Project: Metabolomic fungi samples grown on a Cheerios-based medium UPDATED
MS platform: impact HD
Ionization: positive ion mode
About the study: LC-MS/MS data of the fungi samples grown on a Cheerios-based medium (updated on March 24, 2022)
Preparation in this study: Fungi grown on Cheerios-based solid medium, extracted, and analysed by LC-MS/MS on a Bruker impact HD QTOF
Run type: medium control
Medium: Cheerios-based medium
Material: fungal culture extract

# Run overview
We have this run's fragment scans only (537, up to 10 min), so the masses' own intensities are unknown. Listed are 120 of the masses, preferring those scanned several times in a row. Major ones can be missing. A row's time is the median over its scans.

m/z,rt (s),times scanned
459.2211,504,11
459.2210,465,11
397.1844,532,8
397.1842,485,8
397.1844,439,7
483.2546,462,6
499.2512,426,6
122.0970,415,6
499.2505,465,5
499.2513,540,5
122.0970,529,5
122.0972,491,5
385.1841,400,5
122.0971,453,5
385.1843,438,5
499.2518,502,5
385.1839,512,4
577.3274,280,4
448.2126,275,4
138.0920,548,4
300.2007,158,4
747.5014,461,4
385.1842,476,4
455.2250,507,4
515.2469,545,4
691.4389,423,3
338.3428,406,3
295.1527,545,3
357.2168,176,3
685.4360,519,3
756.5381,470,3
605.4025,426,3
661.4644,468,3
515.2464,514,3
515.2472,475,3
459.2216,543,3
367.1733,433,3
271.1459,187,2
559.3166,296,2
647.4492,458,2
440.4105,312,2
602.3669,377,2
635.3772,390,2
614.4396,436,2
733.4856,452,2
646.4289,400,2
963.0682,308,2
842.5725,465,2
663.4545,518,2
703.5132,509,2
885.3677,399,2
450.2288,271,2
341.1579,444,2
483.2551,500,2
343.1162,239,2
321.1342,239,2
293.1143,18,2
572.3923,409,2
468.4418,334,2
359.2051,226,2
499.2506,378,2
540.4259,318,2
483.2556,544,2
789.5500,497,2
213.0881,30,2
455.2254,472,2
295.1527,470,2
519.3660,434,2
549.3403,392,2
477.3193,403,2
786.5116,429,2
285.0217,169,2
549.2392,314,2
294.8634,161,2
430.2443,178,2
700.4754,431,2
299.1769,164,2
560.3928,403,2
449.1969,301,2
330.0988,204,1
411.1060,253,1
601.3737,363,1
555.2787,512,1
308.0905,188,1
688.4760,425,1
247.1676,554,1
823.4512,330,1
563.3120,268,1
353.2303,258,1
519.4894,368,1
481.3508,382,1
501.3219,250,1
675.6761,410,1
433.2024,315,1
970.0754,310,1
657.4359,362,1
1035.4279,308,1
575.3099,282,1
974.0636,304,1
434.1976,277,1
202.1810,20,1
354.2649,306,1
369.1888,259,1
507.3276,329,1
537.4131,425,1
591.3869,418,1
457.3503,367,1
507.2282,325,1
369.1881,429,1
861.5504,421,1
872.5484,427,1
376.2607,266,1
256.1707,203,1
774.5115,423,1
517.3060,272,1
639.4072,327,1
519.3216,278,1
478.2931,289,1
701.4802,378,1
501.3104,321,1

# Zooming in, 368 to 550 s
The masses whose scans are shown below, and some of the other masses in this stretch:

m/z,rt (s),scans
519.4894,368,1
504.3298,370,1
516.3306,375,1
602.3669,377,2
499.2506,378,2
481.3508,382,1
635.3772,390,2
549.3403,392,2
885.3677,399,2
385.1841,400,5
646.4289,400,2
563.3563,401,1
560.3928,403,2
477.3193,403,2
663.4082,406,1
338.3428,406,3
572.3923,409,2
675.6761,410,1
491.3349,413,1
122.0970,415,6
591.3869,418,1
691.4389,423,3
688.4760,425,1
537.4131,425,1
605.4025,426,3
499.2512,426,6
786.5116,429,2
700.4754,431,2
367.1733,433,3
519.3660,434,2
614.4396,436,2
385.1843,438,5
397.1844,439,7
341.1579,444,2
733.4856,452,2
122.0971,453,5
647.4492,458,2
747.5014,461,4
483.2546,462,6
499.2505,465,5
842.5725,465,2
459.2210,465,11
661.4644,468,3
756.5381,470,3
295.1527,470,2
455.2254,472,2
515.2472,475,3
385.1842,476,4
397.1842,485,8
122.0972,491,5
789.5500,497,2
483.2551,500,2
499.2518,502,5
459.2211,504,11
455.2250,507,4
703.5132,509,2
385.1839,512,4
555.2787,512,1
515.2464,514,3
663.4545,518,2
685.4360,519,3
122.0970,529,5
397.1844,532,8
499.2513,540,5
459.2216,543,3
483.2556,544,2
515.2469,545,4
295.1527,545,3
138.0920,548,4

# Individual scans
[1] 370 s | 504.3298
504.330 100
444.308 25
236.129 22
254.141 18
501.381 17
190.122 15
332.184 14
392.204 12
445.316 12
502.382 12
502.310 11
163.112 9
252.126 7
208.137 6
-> Ion formula probably C27H47NNaO6+.
Annotated peaks:
163.112: C11H15O+
236.129: C13H18NO3+
252.126: C13H18NO4+
254.141: C13H20NO4+
332.184: C17H27NNaO4+
392.204: C19H31NNaO6+
444.308: C25H43NNaO4+ (C2H4O2 lost)
445.316: C25H44NNaO4+•
504.330: C27H47NNaO6+ (precursor)

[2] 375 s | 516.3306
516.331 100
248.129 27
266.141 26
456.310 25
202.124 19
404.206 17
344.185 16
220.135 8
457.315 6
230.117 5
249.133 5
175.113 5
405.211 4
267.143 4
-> Ion C28H47NNaO6+, likely [M+Na]+ of C28H47NO6; structure open.
Annotated peaks:
175.113: C12H15O+
202.124: C13H16NO+
220.135: C13H18NO2+
248.129: C14H18NO3+
266.141: C14H20NO4+
344.185: C18H27NNaO4+
404.206: C20H31NNaO6+
456.310: C26H43NNaO4+ (C2H4O2 lost)
516.331: C28H47NNaO6+ (precursor)

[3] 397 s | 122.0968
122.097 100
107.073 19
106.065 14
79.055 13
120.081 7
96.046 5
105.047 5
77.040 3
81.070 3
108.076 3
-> Ion C8H12N+, likely [M+H]+ of C8H11N; structure open.
Possible structures for C8H11N [M+H]+ (probability):
2,4,6-Trimethylpyridine, Cc1cc(C)nc(C)c1 (21%)
3,5-Xylidine, Cc1cc(C)cc(N)c1 (4%)
2,3-Xylidine, Cc1cccc(N)c1C (3%)
2,4-Dimethylaniline, Cc1ccc(N)c(C)c1 (3%)
none of these (69%)
Annotated peaks:
79.055: C6H7+ (C2H5N lost)
81.070: C6H9+ (C2H3N lost)
106.065: C7H8N+ (CH4 lost)
107.073: C7H9N+•
122.097: C8H12N+ (precursor)

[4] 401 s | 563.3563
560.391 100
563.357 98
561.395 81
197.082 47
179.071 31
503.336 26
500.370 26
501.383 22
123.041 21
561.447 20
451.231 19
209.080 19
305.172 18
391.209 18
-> Ion formula probably C30H52NaO8+.
Annotated peaks:
179.071: C10H11O3+
305.172: C16H26NaO4+
391.209: C20H32NaO6+
451.231: C22H36NaO8+
503.336: C28H48NaO6+ (C2H4O2 lost)
563.357: C30H52NaO8+ (precursor)

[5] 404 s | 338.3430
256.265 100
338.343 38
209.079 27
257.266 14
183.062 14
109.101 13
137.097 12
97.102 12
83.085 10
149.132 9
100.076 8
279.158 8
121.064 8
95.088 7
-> The ion is C22H44NO+.
Annotated peaks:
83.085: C6H11+
97.102: C7H13+
100.076: C5H10NO+
109.101: C8H13+
137.097: C9H13O+
149.132: C11H17+
256.265: C16H34NO+ (C6H10 lost)
338.343: C22H44NO+ (precursor)

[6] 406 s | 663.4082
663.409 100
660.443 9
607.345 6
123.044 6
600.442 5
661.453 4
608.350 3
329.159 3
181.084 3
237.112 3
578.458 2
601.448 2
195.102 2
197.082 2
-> Ion C35H60NaO10+, likely [M+Na]+ of C35H60O10; structure open. This scan alone may not settle the call.
Annotated peaks:
181.084: C8H14NaO3+
607.345: C31H52NaO10+ (C4H8 lost)
663.409: C35H60NaO10+ (precursor)

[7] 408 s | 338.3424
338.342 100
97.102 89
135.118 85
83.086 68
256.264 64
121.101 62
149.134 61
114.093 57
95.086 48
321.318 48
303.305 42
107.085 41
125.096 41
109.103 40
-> The ion is C22H44NO+. Class: Fatty Acyls.
Annotated peaks:
83.086: C6H11+
95.086: C7H11+
97.102: C7H13+
107.085: C8H11+
109.103: C8H13+
114.093: C6H12NO+
121.101: C9H13+
125.096: C8H13O+
135.118: C10H15+
149.134: C11H17+
256.264: C16H34NO+ (C6H10 lost)
303.305: C22H39+ (H2O + NH3 lost)
321.318: C22H41O+ (NH3 lost)
338.342: C22H44NO+ (precursor)

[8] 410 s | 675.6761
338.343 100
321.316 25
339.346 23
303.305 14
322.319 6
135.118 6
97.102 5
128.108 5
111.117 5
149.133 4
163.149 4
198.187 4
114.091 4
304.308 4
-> The ion is C44H87N2O2+.
Annotated peaks:
97.102: C7H13+
111.117: C8H15+
128.108: C7H14NO+
135.118: C10H15+
149.133: C11H17+
163.149: C12H19+
303.305: C22H39+
321.316: C22H41O+
338.343: C22H44NO+

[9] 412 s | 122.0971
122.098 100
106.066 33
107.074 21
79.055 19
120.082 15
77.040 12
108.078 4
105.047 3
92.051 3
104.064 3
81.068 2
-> Ion C8H12N+, likely [M+H]+ of C8H11N; structure open. Class: Pyridines and derivatives.
Possible structures for C8H11N [M+H]+ (probability):
2,4,6-Trimethylpyridine, Cc1cc(C)nc(C)c1 (38%)
2,3,6-trimethylpyridine, Cc1ccc(C)c(C)n1 (4%)
none of these (58%)
Annotated peaks:
79.055: C6H7+ (C2H5N lost)
92.051: C6H6N+ (C2H6 lost)
106.066: C7H8N+ (CH4 lost)
107.074: C7H9N+•
122.098: C8H12N+ (precursor)

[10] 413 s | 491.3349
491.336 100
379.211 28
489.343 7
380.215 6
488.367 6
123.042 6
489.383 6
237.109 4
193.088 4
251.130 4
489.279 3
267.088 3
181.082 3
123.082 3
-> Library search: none. No formula scored well. Low-mass fragments fit 123.082 C8H11O+.

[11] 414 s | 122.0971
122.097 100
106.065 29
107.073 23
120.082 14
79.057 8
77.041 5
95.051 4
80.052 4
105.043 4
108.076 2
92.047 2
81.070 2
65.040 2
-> Ion C8H12N+, likely [M+H]+ of C8H11N; structure open.
Possible structures for C8H11N [M+H]+ (probability):
2,4,6-Trimethylpyridine, Cc1cc(C)nc(C)c1 (38%)
2,3,6-trimethylpyridine, Cc1ccc(C)c(C)n1 (4%)
none of these (58%)
Annotated peaks:
65.040: C5H5+ (C3H7N lost)
81.070: C6H9+ (C2H3N lost)
106.065: C7H8N+ (CH4 lost)
107.073: C7H9N+•
122.097: C8H12N+ (precursor)

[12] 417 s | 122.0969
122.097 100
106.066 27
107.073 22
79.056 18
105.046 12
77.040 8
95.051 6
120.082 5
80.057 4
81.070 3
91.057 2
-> Ion C8H12N+, likely [M+H]+ of C8H11N; structure open.
Possible structures for C8H11N [M+H]+ (probability):
2,4,6-Trimethylpyridine, Cc1cc(C)nc(C)c1 (21%)
3,5-Xylidine, Cc1cc(C)cc(N)c1 (4%)
2,3-Xylidine, Cc1cccc(N)c1C (3%)
2,4-Dimethylaniline, Cc1ccc(N)c(C)c1 (3%)
none of these (69%)
Annotated peaks:
77.040: C6H5+ (C2H7N lost)
79.056: C6H7+ (C2H5N lost)
81.070: C6H9+ (C2H3N lost)
106.066: C7H8N+ (CH4 lost)
107.073: C7H9N+•
122.097: C8H12N+ (precursor)

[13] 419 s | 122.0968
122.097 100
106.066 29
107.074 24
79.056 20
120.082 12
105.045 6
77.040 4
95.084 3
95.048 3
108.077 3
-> Ion C8H12N+, likely [M+H]+ of C8H11N; structure open. Class: Pyridines and derivatives.
Possible structures for C8H11N [M+H]+ (probability):
2,4,6-Trimethylpyridine, Cc1cc(C)nc(C)c1 (38%)
2,3,6-trimethylpyridine, Cc1ccc(C)c(C)n1 (4%)
none of these (58%)
Annotated peaks:
77.040: C6H5+ (C2H7N lost)
106.066: C7H8N+ (CH4 lost)
107.074: C7H9N+•
122.097: C8H12N+ (precursor)

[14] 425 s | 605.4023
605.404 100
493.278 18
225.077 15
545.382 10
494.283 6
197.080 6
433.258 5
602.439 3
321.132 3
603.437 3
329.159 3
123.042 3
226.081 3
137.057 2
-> Ion formula probably C33H58NaO8+.
Annotated peaks:
225.077: C11H13O5+
321.132: C15H22NaO6+
433.258: C23H38NaO6+
493.278: C25H42NaO8+
545.382: C31H54NaO6+ (C2H4O2 lost)
605.404: C33H58NaO8+ (precursor)

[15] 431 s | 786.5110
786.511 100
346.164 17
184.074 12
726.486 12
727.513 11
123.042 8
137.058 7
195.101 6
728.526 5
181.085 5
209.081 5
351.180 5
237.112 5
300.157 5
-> Precursor ion composition C45H73NO8P+; no structure assigned.
Annotated peaks:
184.074: C5H15NO4P+
300.157: C11H27NO6P+
726.486: C43H69NO6P+ (C2H4O2 lost)
727.513: C44H72O6P+ (CHNO2 lost)
786.511: C45H73NO8P+ (precursor)

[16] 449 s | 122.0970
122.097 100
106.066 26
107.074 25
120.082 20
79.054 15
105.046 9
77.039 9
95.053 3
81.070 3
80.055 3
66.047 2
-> Ion C8H12N+, likely [M+H]+ of C8H11N; structure open.
Possible structures for C8H11N [M+H]+ (probability):
2,4,6-Trimethylpyridine, Cc1cc(C)nc(C)c1 (38%)
2,3,6-trimethylpyridine, Cc1ccc(C)c(C)n1 (4%)
none of these (58%)
Annotated peaks:
77.039: C6H5+ (C2H7N lost)
79.054: C6H7+ (C2H5N lost)
81.070: C6H9+ (C2H3N lost)
106.066: C7H8N+ (CH4 lost)
107.074: C7H9N+•
122.097: C8H12N+ (precursor)

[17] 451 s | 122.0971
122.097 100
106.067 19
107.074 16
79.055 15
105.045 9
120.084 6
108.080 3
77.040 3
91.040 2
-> Ion C8H12N+, likely [M+H]+ of C8H11N; structure open. Class: Pyridines and derivatives.
Possible structures for C8H11N [M+H]+ (probability):
2,4,6-Trimethylpyridine, Cc1cc(C)nc(C)c1 (38%)
2,3,6-trimethylpyridine, Cc1ccc(C)c(C)n1 (4%)
none of these (58%)
Annotated peaks:
77.040: C6H5+ (C2H7N lost)
79.055: C6H7+ (C2H5N lost)
106.067: C7H8N+ (CH4 lost)
107.074: C7H9N+•
122.097: C8H12N+ (precursor)

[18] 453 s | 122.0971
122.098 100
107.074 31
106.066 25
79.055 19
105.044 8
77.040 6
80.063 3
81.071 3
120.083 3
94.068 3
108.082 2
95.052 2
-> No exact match. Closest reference: 3,5-Dimethylpyridine, Cc1cncc(C)c1 ([M+H]+ 108.0808), shifted by +14.0157 (+CH2). So [M+H]+ of C8H11N. Most simply one more CH2 (methylated form or homolog), position undetermined. Treat the relationship as a lead only.
Annotated peaks:
77.040: C6H5+ (C2H7N lost)
79.055: C6H7+ (C2H5N lost)
81.071: C6H9+ (C2H3N lost)
106.066: C7H8N+ (CH4 lost)
107.074: C7H9N+•
108.082: C7H10N+ (CH2 lost)
122.098: C8H12N+ (precursor)

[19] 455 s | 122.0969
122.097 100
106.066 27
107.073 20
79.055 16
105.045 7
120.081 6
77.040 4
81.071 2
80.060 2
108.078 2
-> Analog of 3,5-Dimethylpyridine (Cc1cncc(C)c1); mass difference +14.0157, +CH2. Formula C8H11N, [M+H]+. Reads as one more CH2 (methylated form or homolog). The scaffold is a hypothesis.
Annotated peaks:
77.040: C6H5+ (C2H7N lost)
79.055: C6H7+ (C2H5N lost)
81.071: C6H9+ (C2H3N lost)
106.066: C7H8N+ (CH4 lost)
107.073: C7H9N+•
122.097: C8H12N+ (precursor)

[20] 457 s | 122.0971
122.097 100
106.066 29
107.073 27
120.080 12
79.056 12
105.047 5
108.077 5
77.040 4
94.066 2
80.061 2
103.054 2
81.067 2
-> Ion C8H12N+, likely [M+H]+ of C8H11N; structure open. This scan alone may not settle the call.
Possible structures for C8H11N [M+H]+ (probability):
2,4,6-Trimethylpyridine, Cc1cc(C)nc(C)c1 (17%)
3,5-Xylidine, Cc1cc(C)cc(N)c1 (3%)
2,3-Xylidine, Cc1cccc(N)c1C (3%)
2,4-Dimethylaniline, Cc1ccc(N)c(C)c1 (3%)
none of these (74%)
Annotated peaks:
77.040: C6H5+ (C2H7N lost)
94.066: C6H8N+ (C2H4 lost)
106.066: C7H8N+ (CH4 lost)
107.073: C7H9N+•
122.097: C8H12N+ (precursor)

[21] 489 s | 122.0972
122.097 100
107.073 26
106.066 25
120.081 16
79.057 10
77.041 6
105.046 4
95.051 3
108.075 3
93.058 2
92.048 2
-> Ion C8H12N+, likely [M+H]+ of C8H11N; structure open.
Possible structures for C8H11N [M+H]+ (probability):
2,4,6-Trimethylpyridine, Cc1cc(C)nc(C)c1 (38%)
2,3,6-trimethylpyridine, Cc1ccc(C)c(C)n1 (4%)
none of these (58%)
Annotated peaks:
106.066: C7H8N+ (CH4 lost)
107.073: C7H9N+•
122.097: C8H12N+ (precursor)

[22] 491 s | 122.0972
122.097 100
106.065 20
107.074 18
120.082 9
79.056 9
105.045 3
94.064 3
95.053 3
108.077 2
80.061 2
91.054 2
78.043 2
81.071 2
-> Ion C8H12N+, likely [M+H]+ of C8H11N; structure open.
Possible structures for C8H11N [M+H]+ (probability):
2,4,6-Trimethylpyridine, Cc1cc(C)nc(C)c1 (38%)
2,3,6-trimethylpyridine, Cc1ccc(C)c(C)n1 (4%)
none of these (58%)
Annotated peaks:
81.071: C6H9+ (C2H3N lost)
91.054: C7H7+ (CH5N lost)
106.065: C7H8N+ (CH4 lost)
107.074: C7H9N+•
122.097: C8H12N+ (precursor)

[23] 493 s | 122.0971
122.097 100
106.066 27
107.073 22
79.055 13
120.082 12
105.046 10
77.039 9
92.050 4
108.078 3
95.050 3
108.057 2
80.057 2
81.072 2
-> Ion C8H12N+, likely [M+H]+ of C8H11N; structure open.
Possible structures for C8H11N [M+H]+ (probability):
2,4,6-Trimethylpyridine, Cc1cc(C)nc(C)c1 (38%)
2,3,6-trimethylpyridine, Cc1ccc(C)c(C)n1 (4%)
none of these (58%)
Annotated peaks:
77.039: C6H5+ (C2H7N lost)
79.055: C6H7+ (C2H5N lost)
92.050: C6H6N+ (C2H6 lost)
106.066: C7H8N+ (CH4 lost)
107.073: C7H9N+•
122.097: C8H12N+ (precursor)

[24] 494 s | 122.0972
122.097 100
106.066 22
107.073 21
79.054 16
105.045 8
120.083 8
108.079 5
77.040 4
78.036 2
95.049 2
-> Ion C8H12N+, likely [M+H]+ of C8H11N; structure open. Class: Pyridines and derivatives.
Possible structures for C8H11N [M+H]+ (probability):
2,4,6-Trimethylpyridine, Cc1cc(C)nc(C)c1 (38%)
2,3,6-trimethylpyridine, Cc1ccc(C)c(C)n1 (4%)
none of these (58%)
Annotated peaks:
77.040: C6H5+ (C2H7N lost)
79.054: C6H7+ (C2H5N lost)
106.066: C7H8N+ (CH4 lost)
107.073: C7H9N+•
122.097: C8H12N+ (precursor)

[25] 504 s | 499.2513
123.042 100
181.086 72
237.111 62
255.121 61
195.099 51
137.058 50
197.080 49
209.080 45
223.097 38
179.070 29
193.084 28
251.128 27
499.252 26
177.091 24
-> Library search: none. Tentative formulas, best first: C23H40NaO10+ 0.10.

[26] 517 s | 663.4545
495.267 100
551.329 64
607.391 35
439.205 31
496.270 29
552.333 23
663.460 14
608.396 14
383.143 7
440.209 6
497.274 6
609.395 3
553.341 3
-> Putatively Tris(2,4-di-tert-butylphenyl)phosphate (C42H63O4P, [M+H]+): CC(C)(C)c1cc(C(C)(C)C)ccc1OP(=O)(Oc1ccc(C(C)(C)C)cc1C(C)(C)C)Oc1ccc(C(C)(C)C)cc1C(C)(C)C.
Annotated peaks:
383.143: C22H24O4P+
439.205: C26H32O4P+
495.267: C30H40O4P+
551.329: C34H48O4P+
607.391: C38H56O4P+ (C4H8 lost)
663.460: C42H64O4P+ (precursor)

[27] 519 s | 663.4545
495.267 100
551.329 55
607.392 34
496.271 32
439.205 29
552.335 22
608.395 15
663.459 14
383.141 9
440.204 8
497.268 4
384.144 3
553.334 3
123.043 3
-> [M+H]+ of Tris(2,4-di-tert-butylphenyl)phosphate (C42H63O4P); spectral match. CC(C)(C)c1ccc(OP(=O)(Oc2ccc(C(C)(C)C)cc2C(C)(C)C)Oc2ccc(C(C)(C)C)cc2C(C)(C)C)c(C(C)(C)C)c1.
Annotated peaks:
383.141: C22H24O4P+
439.205: C26H32O4P+
495.267: C30H40O4P+
551.329: C34H48O4P+
607.392: C38H56O4P+ (C4H8 lost)
663.459: C42H64O4P+ (precursor)

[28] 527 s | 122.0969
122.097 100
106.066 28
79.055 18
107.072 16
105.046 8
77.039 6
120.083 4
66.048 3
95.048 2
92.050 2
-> Ion C8H12N+, likely [M+H]+ of C8H11N; structure open.
Possible structures for C8H11N [M+H]+ (probability):
2,4,6-Trimethylpyridine, Cc1cc(C)nc(C)c1 (38%)
2,3,6-trimethylpyridine, Cc1ccc(C)c(C)n1 (4%)
none of these (58%)
Annotated peaks:
77.039: C6H5+ (C2H7N lost)
79.055: C6H7+ (C2H5N lost)
92.050: C6H6N+ (C2H6 lost)
106.066: C7H8N+ (CH4 lost)
122.097: C8H12N+ (precursor)

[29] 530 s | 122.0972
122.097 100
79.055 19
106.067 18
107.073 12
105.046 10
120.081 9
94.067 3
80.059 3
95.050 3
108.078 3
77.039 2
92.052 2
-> Ion C8H12N+, likely [M+H]+ of C8H11N; structure open.
Possible structures for C8H11N [M+H]+ (probability):
2,4,6-Trimethylpyridine, Cc1cc(C)nc(C)c1 (38%)
2,3,6-trimethylpyridine, Cc1ccc(C)c(C)n1 (4%)
none of these (58%)
Annotated peaks:
77.039: C6H5+ (C2H7N lost)
79.055: C6H7+ (C2H5N lost)
106.067: C7H8N+ (CH4 lost)
107.073: C7H9N+•
122.097: C8H12N+ (precursor)

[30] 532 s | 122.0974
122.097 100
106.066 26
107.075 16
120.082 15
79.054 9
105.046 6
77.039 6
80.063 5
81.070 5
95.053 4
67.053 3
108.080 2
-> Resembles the [M+H]+ spectrum of 3,5-Dimethylpyridine (Cc1cncc(C)c1, m/z 108.0808); the precursor differs by +CH2. That gives C8H11N ([M+H]+). Probably one more CH2 (methylated form or homolog); the site is not known. Treat the relationship as a lead only.
Annotated peaks:
67.053: C5H7+ (C3H5N lost)
77.039: C6H5+ (C2H7N lost)
79.054: C6H7+ (C2H5N lost)
81.070: C6H9+ (C2H3N lost)
106.066: C7H8N+ (CH4 lost)
107.075: C7H9N+•
122.097: C8H12N+ (precursor)

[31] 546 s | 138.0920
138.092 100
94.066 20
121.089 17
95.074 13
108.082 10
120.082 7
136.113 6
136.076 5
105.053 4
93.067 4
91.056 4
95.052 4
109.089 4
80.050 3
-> Ion C8H12NO+, likely [M+H]+ of C8H11NO; structure open.
Annotated peaks:
80.050: C5H6N+ (C3H6O lost)
91.056: C7H7+ (CH5NO lost)
94.066: C6H8N+ (C2H4O lost)
108.082: C7H10N+ (CH2O lost)
120.082: C8H10N+ (H2O lost)
121.089: C8H11N+•
138.092: C8H12NO+ (precursor)

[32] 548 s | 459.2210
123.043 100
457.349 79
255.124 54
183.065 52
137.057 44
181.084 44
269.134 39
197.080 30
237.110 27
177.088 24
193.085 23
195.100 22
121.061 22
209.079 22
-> Reads as magnesium adduct ion (MgC16H38N3O8Cl+).

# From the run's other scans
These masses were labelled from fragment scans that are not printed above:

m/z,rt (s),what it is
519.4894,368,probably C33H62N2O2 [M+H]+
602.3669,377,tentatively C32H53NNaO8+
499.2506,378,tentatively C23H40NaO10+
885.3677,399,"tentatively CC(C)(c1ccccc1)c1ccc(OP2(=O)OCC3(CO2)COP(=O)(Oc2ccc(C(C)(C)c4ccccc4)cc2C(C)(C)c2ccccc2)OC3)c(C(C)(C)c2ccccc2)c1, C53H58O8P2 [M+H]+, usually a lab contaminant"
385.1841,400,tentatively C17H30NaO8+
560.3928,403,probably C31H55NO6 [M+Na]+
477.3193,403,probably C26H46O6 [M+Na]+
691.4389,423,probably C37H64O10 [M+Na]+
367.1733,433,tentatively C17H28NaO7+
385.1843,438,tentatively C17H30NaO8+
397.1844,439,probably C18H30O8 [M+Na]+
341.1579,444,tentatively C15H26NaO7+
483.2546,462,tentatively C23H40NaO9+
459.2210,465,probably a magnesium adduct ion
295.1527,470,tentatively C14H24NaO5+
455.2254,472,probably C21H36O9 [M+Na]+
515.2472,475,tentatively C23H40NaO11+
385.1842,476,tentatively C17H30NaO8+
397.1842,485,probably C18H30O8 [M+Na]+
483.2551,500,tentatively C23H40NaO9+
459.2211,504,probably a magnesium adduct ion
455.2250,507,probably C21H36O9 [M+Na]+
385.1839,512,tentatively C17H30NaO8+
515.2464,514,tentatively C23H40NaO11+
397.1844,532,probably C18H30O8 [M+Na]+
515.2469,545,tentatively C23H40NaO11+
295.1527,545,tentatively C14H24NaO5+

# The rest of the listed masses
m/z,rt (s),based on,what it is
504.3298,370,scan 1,tentatively C27H47NNaO6+
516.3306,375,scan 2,probably C28H47NO6 [M+Na]+
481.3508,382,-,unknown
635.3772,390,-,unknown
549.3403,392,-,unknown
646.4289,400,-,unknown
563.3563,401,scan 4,tentatively C30H52NaO8+
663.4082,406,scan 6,probably C35H60O10 [M+Na]+
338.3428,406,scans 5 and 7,C22H44NO+
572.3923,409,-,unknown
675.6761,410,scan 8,C44H87N2O2+
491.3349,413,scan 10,unknown
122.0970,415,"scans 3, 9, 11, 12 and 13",probably C8H11N [M+H]+
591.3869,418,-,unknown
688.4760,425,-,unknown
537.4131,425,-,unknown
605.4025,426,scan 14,tentatively C33H58NaO8+
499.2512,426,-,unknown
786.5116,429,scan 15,C45H73NO8P+
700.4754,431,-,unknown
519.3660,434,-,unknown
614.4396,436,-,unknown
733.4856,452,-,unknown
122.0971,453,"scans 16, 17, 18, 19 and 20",probably C8H11N [M+H]+
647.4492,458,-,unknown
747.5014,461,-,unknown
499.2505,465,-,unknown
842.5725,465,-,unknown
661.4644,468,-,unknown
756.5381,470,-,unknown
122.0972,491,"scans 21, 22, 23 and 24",probably C8H11N [M+H]+
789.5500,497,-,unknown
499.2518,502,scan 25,unknown
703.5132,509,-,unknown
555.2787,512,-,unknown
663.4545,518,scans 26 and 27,"putatively Tris(2,4-di-tert-butylphenyl)phosphate, C42H63O4P [M+H]+, usually a lab contaminant"
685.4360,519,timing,"probably [M+Na]+ of the molecule that gives 663.4545 (putatively Tris(2,4-di-tert-butylphenyl)phosphate), usually a lab contaminant"
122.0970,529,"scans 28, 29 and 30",probably C8H11N [M+H]+
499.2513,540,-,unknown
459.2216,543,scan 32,probably a magnesium adduct ion
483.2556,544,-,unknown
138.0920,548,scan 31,probably C8H11NO [M+H]+

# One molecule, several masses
- At 518 s, 2 masses probably come from one molecule, putatively Tris(2,4-di-tert-butylphenyl)phosphate (C42H63O4P), usually a lab contaminant: 663.4545 [M+H]+ and 685.4360 [M+Na]+.